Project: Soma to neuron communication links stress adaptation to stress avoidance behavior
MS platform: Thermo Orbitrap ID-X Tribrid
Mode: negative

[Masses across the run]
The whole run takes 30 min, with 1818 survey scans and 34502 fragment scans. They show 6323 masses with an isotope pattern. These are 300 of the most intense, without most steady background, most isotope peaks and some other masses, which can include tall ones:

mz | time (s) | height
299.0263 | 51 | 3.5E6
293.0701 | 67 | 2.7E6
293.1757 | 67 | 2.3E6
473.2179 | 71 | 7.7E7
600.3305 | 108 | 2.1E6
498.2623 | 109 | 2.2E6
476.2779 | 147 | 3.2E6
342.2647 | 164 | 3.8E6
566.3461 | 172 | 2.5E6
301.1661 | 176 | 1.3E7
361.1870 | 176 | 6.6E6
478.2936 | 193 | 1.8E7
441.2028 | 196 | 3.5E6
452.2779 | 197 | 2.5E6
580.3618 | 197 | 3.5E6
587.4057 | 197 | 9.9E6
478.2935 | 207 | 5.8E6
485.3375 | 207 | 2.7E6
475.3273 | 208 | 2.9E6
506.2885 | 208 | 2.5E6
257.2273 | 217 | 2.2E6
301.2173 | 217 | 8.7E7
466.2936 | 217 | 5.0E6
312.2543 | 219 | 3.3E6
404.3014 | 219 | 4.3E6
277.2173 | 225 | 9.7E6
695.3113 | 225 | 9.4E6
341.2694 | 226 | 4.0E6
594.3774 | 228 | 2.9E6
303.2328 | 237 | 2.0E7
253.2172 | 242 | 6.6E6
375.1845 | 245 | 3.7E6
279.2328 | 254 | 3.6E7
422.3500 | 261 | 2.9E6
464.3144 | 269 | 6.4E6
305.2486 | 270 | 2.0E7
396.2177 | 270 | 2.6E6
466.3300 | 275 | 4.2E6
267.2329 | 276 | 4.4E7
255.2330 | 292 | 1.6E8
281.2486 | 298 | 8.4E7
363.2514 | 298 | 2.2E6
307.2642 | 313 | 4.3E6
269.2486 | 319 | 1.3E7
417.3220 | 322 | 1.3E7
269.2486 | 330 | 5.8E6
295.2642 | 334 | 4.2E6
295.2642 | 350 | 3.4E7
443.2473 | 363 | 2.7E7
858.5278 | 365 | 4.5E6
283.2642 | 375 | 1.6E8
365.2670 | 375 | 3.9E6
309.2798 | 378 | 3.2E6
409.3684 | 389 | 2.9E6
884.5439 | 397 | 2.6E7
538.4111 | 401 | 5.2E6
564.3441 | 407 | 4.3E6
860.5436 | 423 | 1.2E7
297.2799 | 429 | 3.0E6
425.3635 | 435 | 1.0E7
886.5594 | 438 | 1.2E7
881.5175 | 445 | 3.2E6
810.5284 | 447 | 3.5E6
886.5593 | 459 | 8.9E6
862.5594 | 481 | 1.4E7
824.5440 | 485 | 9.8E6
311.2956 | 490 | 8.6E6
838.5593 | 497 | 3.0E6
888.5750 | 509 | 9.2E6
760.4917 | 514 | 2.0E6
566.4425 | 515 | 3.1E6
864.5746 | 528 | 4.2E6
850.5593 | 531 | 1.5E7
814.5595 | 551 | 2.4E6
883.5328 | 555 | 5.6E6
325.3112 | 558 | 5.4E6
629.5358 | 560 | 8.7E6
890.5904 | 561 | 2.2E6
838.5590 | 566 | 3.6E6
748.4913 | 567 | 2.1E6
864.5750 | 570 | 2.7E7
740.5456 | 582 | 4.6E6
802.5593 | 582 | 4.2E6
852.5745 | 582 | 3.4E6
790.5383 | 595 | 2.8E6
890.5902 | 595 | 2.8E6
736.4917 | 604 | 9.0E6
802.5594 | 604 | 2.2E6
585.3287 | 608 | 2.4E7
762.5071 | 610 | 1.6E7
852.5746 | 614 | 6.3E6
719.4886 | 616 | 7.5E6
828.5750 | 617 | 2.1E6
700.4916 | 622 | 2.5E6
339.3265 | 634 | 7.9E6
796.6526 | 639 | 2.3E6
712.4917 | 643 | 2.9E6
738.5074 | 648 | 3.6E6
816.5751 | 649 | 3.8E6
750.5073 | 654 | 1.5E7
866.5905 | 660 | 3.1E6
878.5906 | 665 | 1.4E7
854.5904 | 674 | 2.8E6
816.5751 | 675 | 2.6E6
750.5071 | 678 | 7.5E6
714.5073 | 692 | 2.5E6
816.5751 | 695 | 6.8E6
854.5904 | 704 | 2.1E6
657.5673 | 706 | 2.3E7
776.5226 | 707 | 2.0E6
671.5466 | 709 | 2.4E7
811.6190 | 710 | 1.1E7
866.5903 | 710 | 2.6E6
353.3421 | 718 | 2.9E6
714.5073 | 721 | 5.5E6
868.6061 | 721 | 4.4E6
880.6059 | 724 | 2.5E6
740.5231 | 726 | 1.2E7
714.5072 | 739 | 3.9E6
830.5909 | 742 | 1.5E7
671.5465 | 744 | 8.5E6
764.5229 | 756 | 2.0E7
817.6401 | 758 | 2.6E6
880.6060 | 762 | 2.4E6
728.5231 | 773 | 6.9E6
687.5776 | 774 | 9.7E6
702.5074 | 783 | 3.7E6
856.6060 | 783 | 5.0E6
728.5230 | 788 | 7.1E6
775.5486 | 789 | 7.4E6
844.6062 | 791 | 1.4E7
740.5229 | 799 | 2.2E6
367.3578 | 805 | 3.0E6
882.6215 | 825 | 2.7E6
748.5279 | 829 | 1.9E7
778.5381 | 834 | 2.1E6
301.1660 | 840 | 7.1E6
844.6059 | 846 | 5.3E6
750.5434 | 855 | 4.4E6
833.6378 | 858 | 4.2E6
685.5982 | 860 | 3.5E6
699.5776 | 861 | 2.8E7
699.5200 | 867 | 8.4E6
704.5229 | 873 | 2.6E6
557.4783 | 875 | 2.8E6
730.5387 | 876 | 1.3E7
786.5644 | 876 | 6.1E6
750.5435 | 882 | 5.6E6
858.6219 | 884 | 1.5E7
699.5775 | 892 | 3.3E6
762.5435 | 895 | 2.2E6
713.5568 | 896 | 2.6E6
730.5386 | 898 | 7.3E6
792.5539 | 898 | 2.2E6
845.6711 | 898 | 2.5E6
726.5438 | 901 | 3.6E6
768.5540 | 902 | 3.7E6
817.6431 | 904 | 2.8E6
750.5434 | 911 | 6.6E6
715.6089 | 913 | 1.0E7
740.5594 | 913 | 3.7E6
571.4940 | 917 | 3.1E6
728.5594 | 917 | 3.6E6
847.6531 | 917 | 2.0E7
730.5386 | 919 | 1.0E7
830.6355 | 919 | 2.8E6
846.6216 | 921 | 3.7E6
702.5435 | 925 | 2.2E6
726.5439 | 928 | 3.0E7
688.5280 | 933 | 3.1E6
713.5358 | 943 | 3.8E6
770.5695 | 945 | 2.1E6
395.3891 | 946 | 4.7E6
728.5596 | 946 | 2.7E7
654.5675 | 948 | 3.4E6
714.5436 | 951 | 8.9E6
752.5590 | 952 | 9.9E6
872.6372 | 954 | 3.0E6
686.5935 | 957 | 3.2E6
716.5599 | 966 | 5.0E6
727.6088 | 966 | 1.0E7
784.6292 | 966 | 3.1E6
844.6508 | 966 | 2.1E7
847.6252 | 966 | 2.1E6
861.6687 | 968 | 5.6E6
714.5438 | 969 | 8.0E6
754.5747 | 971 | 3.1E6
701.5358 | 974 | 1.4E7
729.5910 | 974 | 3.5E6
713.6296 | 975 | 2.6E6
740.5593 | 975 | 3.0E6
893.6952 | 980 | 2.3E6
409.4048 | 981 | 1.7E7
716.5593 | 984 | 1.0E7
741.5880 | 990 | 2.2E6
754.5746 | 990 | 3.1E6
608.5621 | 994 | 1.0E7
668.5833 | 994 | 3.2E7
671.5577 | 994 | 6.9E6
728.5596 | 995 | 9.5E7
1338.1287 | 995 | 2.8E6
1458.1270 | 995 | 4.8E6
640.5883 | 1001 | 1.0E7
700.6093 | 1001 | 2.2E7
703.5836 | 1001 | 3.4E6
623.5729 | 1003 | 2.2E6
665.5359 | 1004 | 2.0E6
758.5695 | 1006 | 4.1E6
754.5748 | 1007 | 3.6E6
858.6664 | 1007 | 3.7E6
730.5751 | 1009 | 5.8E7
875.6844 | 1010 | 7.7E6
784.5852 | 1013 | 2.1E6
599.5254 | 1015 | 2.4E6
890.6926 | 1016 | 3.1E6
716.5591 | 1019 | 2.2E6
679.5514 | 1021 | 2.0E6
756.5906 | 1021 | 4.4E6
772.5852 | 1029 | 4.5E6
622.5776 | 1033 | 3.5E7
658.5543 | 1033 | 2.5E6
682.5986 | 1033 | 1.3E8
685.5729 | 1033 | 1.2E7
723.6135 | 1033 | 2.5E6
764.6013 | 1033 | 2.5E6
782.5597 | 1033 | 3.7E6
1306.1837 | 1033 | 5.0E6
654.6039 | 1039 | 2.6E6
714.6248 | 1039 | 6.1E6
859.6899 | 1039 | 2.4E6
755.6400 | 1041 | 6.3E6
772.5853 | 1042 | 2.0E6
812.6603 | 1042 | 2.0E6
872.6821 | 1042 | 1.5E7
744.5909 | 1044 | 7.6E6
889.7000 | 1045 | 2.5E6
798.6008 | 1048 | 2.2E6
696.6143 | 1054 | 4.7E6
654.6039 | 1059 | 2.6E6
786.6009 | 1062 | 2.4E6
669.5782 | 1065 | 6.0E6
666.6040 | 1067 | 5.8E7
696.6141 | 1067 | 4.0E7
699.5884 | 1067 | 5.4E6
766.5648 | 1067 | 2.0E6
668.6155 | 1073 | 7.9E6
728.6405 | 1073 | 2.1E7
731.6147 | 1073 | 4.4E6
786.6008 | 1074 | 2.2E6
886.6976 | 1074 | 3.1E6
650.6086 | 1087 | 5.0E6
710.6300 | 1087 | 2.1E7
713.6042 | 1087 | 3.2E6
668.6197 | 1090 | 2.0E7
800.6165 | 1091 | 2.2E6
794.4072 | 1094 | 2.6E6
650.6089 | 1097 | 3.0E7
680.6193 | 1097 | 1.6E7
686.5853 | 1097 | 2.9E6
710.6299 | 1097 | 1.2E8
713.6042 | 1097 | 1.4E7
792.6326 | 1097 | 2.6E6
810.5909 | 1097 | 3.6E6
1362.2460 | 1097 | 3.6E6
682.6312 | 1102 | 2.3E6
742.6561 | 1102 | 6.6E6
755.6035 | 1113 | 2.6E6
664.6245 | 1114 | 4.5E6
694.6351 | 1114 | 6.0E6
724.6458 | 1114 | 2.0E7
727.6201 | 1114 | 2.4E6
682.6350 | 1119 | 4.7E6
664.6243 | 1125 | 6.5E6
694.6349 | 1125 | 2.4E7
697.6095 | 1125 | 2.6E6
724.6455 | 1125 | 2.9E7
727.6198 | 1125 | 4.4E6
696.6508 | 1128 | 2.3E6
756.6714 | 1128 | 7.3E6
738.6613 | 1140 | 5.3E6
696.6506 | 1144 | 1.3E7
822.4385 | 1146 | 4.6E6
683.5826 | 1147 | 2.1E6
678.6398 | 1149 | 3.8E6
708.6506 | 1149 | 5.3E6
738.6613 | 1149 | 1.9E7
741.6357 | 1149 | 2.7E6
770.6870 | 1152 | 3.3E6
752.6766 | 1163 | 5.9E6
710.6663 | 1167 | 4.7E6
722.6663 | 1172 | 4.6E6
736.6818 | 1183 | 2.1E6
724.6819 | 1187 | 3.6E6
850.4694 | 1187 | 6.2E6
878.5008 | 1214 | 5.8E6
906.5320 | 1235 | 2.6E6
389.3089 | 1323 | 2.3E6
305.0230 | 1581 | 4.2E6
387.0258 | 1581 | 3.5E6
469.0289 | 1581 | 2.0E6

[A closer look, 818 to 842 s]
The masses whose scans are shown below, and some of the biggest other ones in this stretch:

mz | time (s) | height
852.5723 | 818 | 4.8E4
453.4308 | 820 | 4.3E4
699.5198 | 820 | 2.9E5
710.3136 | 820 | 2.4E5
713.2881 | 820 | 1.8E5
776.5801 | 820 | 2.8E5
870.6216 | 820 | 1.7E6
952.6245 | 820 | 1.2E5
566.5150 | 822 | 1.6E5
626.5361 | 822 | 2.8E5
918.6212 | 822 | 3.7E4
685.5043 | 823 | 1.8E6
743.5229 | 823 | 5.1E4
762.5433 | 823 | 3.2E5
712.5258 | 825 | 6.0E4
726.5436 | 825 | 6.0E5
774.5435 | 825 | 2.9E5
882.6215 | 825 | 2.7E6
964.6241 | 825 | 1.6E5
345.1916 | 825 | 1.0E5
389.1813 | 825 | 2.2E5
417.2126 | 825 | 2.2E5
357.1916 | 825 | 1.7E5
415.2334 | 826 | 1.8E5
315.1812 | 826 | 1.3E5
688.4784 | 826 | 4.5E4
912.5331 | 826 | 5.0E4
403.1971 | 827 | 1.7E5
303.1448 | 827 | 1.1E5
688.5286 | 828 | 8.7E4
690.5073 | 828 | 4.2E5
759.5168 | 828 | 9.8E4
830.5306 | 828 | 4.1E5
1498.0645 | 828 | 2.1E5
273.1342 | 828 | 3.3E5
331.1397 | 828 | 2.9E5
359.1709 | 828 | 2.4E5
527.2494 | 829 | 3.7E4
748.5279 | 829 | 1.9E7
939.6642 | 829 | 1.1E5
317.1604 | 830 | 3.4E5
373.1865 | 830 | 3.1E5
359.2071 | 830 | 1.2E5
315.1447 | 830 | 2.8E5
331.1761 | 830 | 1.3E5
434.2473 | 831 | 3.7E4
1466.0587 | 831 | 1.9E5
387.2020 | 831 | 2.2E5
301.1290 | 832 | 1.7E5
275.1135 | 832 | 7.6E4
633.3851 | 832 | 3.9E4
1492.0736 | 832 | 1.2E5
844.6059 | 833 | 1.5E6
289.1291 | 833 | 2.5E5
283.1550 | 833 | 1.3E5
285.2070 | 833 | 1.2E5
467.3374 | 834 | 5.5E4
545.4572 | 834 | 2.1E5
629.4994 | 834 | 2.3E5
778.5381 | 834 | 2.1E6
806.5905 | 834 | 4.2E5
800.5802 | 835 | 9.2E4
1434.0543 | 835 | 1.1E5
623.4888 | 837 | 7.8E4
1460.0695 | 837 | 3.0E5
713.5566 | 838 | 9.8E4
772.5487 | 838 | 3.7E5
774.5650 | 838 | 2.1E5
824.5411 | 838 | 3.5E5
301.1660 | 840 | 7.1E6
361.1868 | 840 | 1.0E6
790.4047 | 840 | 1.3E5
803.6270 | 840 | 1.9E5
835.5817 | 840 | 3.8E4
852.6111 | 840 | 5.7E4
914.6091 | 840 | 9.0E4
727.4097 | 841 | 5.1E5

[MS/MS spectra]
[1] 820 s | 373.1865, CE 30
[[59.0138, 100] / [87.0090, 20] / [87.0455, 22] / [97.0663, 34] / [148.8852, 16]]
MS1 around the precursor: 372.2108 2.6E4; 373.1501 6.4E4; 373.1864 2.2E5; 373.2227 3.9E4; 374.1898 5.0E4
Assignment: Composition C18H29O8-; not identified further. Estimated probability 0.95.

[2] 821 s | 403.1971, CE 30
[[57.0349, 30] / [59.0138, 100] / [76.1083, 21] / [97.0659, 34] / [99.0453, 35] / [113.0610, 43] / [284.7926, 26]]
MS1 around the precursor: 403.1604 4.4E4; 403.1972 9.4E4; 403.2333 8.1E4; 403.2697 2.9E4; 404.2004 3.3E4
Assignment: Assigned product ions: 113.0610 C6H9O2-, 59.0138 C2H3O2-. Composition C19H31O9-; not identified further. Estimated probability 0.99.

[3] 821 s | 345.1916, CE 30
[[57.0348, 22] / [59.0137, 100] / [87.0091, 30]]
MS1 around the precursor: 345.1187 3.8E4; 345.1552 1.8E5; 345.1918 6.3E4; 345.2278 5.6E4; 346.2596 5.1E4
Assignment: Fragment formulas: 87.0091 C3H3O3-, 59.0137 C2H3O2-, 57.0348 C3H5O-. Composition C17H29O7-; not identified further. Estimated probability 0.98.

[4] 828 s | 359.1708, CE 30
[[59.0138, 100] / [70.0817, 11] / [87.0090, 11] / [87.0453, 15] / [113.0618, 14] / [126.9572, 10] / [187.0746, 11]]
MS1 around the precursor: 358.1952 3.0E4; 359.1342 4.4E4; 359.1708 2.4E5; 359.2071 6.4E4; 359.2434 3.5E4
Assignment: Fragments: 87.0453 C4H7O2-, 87.0090 C3H3O3-, 59.0138 C2H3O2-. Composition C17H27O8-; not identified further. Estimated probability 0.99.

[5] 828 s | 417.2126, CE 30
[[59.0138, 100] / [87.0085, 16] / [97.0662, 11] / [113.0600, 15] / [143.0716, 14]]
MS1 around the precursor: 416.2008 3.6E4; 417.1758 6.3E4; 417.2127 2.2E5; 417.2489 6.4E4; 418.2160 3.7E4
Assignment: Composition C20H33O9-; not identified further. Estimated probability 0.97.

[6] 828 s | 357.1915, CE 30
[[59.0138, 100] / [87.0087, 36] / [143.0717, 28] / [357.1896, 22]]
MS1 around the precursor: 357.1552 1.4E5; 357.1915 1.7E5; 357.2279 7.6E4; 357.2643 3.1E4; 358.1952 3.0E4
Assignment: Peaks explained: 143.0717 C7H11O3-, 87.0087 C3H3O3-, 59.0138 C2H3O2-. Composition C18H29O7-; not identified further. Estimated probability 0.98.

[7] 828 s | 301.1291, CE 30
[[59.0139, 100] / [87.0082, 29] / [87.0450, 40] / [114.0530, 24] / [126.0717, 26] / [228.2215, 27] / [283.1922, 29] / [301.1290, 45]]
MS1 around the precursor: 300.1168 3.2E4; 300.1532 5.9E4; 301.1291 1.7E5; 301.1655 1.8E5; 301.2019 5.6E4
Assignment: Fragments: 87.0450 C4H7O2-, 59.0139 C2H3O2-. Composition C14H21O7-; not identified further. Estimated probability 0.98.

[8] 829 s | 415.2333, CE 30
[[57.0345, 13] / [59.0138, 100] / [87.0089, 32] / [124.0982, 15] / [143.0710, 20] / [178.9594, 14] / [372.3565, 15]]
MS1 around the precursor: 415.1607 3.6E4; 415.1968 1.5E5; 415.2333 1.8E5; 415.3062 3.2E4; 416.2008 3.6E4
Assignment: Assigned product ions: 143.0710 C7H11O3-, 87.0089 C3H3O3-, 59.0138 C2H3O2-, 57.0345 C3H5O-. Composition C21H35O8-; not identified further. Estimated probability 0.98.

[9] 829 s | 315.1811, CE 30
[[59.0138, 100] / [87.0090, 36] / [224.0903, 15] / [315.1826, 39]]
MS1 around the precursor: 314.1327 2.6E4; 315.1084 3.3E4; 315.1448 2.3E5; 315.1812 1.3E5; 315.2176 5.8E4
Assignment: Assigned product ions: 87.0090 C3H3O3-, 59.0138 C2H3O2-. Composition C16H27O6-; not identified further. Estimated probability 0.90.

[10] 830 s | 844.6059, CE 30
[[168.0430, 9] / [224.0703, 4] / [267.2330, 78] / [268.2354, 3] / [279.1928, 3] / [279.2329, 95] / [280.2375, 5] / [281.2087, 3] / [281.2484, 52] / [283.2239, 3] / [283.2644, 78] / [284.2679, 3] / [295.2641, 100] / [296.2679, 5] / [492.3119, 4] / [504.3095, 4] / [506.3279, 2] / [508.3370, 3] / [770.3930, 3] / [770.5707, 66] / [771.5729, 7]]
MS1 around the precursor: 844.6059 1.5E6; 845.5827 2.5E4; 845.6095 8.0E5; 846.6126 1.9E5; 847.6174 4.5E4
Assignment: PC 36:2, C44H84NO8P, [M+CH3COO]-; phosphatidylcholine by its class-specific fragments. Sum composition; the individual chains are not resolved.

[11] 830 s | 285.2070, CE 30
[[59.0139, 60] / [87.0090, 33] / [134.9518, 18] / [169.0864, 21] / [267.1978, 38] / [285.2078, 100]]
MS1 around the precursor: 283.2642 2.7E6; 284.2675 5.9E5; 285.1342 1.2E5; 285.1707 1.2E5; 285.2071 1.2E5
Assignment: Composition C16H29O4-; not identified further. Estimated probability 0.99.

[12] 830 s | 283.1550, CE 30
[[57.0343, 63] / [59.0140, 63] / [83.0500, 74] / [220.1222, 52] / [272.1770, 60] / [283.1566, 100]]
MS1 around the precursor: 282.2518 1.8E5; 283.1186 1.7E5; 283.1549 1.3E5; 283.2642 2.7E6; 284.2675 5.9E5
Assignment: Composition C15H23O5-; not identified further. Estimated probability 0.96.

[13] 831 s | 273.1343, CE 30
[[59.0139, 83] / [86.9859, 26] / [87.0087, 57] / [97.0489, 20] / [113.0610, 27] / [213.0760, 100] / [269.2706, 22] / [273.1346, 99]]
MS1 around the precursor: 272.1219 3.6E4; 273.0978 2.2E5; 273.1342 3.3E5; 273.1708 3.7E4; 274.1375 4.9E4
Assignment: Assigned product ions: 213.0760 C10H13O5-, 113.0610 C6H9O2-, 87.0087 C3H3O3-, 59.0139 C2H3O2-. Composition C13H21O6-; not identified further. Estimated probability 1.00.

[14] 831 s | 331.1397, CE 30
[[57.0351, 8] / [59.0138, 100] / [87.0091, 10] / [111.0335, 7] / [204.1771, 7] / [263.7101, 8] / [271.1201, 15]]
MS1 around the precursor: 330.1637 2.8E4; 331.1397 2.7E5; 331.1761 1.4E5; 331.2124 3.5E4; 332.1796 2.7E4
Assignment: Fragments: 87.0091 C3H3O3-, 59.0138 C2H3O2-, 57.0351 C3H5O-. Composition C15H23O8-; not identified further. Estimated probability 0.99.

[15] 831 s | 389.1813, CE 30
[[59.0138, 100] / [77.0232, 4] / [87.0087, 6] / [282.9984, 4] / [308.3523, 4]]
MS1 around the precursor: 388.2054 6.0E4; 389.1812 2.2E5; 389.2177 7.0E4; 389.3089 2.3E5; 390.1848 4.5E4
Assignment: Composition C18H29O9-; not identified further. Estimated probability 0.95.

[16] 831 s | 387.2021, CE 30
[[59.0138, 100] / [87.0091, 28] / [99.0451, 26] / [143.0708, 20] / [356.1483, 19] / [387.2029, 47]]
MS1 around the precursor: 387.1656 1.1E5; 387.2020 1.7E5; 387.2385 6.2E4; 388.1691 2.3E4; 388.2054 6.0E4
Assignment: Assigned product ions: 143.0708 C7H11O3-, 99.0451 C5H7O2-, 87.0091 C3H3O3-, 59.0138 C2H3O2-. Composition C19H31O8-; not identified further. Estimated probability 0.99.

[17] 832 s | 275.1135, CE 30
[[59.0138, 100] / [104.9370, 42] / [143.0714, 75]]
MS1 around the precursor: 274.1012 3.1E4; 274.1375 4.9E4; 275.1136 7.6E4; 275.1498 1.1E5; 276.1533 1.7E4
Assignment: Composition C12H19O7-; not identified further. Estimated probability 0.92.

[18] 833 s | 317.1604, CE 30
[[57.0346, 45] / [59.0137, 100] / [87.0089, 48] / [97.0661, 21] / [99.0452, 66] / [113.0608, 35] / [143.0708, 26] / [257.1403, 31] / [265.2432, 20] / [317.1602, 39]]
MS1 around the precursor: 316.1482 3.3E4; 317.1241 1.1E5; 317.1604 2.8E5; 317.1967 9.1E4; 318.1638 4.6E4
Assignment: Fragments: 257.1403 C13H21O5-, 113.0608 C6H9O2-, 99.0452 C5H7O2-, 87.0089 C3H3O3-, 59.0137 C2H3O2-, 57.0346 C3H5O-. Composition C15H25O7-; not identified further. Estimated probability 0.92.

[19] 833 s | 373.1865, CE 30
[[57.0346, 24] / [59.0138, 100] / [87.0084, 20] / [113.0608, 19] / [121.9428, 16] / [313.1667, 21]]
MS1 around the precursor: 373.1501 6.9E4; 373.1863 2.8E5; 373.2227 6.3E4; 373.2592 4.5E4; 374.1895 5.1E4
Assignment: Composition C18H29O8-; not identified further. Estimated probability 0.98.

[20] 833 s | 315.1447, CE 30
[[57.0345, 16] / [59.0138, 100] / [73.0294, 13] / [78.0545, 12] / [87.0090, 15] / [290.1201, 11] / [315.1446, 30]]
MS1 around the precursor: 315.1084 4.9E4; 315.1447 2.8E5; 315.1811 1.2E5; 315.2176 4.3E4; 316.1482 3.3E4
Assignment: Tentative composition C15H23O7-. Estimated probability 0.79.

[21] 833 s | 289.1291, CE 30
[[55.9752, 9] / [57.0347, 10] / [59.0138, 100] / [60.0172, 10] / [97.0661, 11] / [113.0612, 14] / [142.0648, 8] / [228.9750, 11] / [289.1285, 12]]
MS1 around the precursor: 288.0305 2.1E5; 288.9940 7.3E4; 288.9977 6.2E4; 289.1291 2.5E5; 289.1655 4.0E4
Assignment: Peaks explained: 113.0612 C6H9O2-, 97.0661 C6H9O-, 59.0138 C2H3O2-, 57.0347 C3H5O-. Tentative composition C13H21O7-. Estimated probability 0.80.

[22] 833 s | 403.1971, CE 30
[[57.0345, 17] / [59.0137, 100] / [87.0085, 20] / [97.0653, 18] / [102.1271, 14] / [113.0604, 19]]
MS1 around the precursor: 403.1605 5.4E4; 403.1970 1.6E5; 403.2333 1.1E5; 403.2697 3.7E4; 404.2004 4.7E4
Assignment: Composition C19H31O9-; not identified further. Estimated probability 0.99.

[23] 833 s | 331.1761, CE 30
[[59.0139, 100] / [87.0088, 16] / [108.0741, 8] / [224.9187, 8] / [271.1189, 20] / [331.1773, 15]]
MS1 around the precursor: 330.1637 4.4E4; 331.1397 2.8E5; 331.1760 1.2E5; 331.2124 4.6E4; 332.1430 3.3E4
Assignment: Fragment formulas: 271.1189 C13H19O6-, 87.0088 C3H3O3-, 59.0139 C2H3O2-. Composition C16H27O7-; not identified further. Estimated probability 0.98.

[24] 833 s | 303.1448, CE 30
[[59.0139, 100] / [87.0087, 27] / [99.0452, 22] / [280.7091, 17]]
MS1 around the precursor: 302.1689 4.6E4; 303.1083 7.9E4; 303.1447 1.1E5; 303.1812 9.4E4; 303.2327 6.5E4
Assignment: Peaks explained: 99.0452 C5H7O2-, 87.0087 C3H3O3-, 59.0139 C2H3O2-. Composition C14H23O7-; not identified further. Estimated probability 0.98.

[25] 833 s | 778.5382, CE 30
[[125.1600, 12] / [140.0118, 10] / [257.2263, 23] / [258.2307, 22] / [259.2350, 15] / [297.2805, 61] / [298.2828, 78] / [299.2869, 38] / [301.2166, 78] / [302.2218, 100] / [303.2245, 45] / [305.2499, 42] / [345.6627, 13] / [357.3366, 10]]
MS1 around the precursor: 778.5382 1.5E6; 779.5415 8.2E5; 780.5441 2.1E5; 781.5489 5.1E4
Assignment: Assigned ions: 301.2166 C20H29O2-, 297.2805 C19H37O2-, 140.0118 C2H7NO4P-. [M-H]- of PE 19:0_20:5, C44H78NO8P (rule-based lipid annotation).

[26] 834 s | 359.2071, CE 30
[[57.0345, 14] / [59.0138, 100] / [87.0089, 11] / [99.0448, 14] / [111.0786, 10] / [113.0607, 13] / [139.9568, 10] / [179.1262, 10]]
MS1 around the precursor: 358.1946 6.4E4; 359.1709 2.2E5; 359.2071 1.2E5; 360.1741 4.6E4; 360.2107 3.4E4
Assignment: Composition C18H31O7-; not identified further. Estimated probability 0.98.

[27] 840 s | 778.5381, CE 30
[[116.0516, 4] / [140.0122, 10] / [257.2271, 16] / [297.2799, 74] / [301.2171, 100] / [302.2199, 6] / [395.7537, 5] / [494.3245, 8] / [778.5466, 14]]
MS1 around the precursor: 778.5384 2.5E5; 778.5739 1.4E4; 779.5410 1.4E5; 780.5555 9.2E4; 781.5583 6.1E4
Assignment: Fragments: 301.2171 C20H29O2-, 297.2799 C19H37O2-, 257.2271 C19H29-, 140.0122 C2H7NO4P-. Fragments are those of a phosphatidylethanolamine. Mass fits PE 19:0_20:5, C44H78NO8P, as [M-H]-.

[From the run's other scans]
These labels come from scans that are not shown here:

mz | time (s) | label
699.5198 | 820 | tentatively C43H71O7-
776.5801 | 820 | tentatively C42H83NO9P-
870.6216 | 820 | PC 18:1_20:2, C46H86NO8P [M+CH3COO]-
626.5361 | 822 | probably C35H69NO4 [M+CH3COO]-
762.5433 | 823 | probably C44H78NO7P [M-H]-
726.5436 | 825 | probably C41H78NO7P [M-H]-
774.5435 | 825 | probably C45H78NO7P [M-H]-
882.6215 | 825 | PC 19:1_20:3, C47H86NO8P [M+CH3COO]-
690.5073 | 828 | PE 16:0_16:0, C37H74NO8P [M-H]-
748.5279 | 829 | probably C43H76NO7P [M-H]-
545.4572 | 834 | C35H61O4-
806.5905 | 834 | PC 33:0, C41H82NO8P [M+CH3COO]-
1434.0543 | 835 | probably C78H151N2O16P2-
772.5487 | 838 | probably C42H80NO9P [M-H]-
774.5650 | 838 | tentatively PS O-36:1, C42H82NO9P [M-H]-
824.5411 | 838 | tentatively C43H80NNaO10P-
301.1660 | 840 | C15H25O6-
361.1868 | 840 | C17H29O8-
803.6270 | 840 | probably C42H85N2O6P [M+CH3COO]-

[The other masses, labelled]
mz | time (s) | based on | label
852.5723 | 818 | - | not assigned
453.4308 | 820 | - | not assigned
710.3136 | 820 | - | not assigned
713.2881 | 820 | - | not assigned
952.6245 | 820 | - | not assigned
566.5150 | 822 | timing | probably [M-H]- of the molecule that gives 626.5361 (C35H69NO4)
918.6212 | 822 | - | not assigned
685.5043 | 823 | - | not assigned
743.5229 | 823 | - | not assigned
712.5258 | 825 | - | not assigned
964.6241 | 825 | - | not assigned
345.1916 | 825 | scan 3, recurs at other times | C17H29O7- (perhaps background, or a peak's tail)
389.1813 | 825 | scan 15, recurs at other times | C18H29O9- (perhaps background, or a peak's tail)
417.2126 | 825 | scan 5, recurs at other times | C20H33O9- (perhaps background, or a peak's tail)
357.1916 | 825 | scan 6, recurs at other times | C18H29O7- (perhaps background, or a peak's tail)
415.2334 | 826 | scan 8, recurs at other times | C21H35O8- (perhaps background, or a peak's tail)
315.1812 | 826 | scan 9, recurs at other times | C16H27O6- (perhaps background, or a peak's tail)
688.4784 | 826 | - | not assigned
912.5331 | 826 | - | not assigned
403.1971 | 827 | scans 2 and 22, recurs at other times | C19H31O9- (perhaps background, or a peak's tail)
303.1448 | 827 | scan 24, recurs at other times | C14H23O7- (perhaps background, or a peak's tail)
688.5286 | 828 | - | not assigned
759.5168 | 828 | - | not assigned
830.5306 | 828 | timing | probably [M-H+CH3COONa]- of the molecule that gives 748.5279 (C43H76NO7P)
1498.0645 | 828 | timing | probably [2M-H]- of the molecule that gives 748.5279 (C43H76NO7P)
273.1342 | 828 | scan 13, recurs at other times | C13H21O6- (perhaps background, or a peak's tail)
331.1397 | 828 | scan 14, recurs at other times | C15H23O8- (perhaps background, or a peak's tail)
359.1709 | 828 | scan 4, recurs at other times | C17H27O8- (perhaps background, or a peak's tail)
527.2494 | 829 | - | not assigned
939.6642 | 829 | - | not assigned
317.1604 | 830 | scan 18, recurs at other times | C15H25O7- (perhaps background, or a peak's tail)
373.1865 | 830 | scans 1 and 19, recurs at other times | C18H29O8- (perhaps background, or a peak's tail)
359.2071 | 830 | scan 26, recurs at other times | C18H31O7- (perhaps background, or a peak's tail)
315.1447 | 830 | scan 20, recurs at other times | tentatively C15H23O7- (perhaps background, or a peak's tail)
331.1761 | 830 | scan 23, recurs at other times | C16H27O7- (perhaps background, or a peak's tail)
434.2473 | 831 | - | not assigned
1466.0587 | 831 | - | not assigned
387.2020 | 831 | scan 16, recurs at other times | C19H31O8- (perhaps background, or a peak's tail)
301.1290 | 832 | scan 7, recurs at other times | C14H21O7- (perhaps background, or a peak's tail)
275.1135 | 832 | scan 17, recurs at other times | C12H19O7- (perhaps background, or a peak's tail)
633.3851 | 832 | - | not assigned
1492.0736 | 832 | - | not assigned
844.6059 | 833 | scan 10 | PC 36:2, C44H84NO8P [M+CH3COO]-
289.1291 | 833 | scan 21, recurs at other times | tentatively C13H21O7- (perhaps background, or a peak's tail)
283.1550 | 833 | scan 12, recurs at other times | C15H23O5- (perhaps background, or a peak's tail)
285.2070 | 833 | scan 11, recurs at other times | C16H29O4- (perhaps background, or a peak's tail)
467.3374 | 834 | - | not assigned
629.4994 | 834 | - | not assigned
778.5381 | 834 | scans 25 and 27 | PE 19:0_20:5, C44H78NO8P [M-H]-
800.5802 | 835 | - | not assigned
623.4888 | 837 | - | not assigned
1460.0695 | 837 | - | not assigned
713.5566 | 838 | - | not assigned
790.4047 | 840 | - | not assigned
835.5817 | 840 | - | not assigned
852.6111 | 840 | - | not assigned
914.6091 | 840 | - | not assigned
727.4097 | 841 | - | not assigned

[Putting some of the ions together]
- At 822 s, 2 masses probably come from one molecule, C35H69NO4: 626.5361 [M+CH3COO]- and 566.5150 [M-H]-.
- At 829 s, 3 masses probably come from one molecule, C43H76NO7P: 748.5279 [M-H]-, 830.5306 [M-H+CH3COONa]- and 1498.0645 [2M-H]-.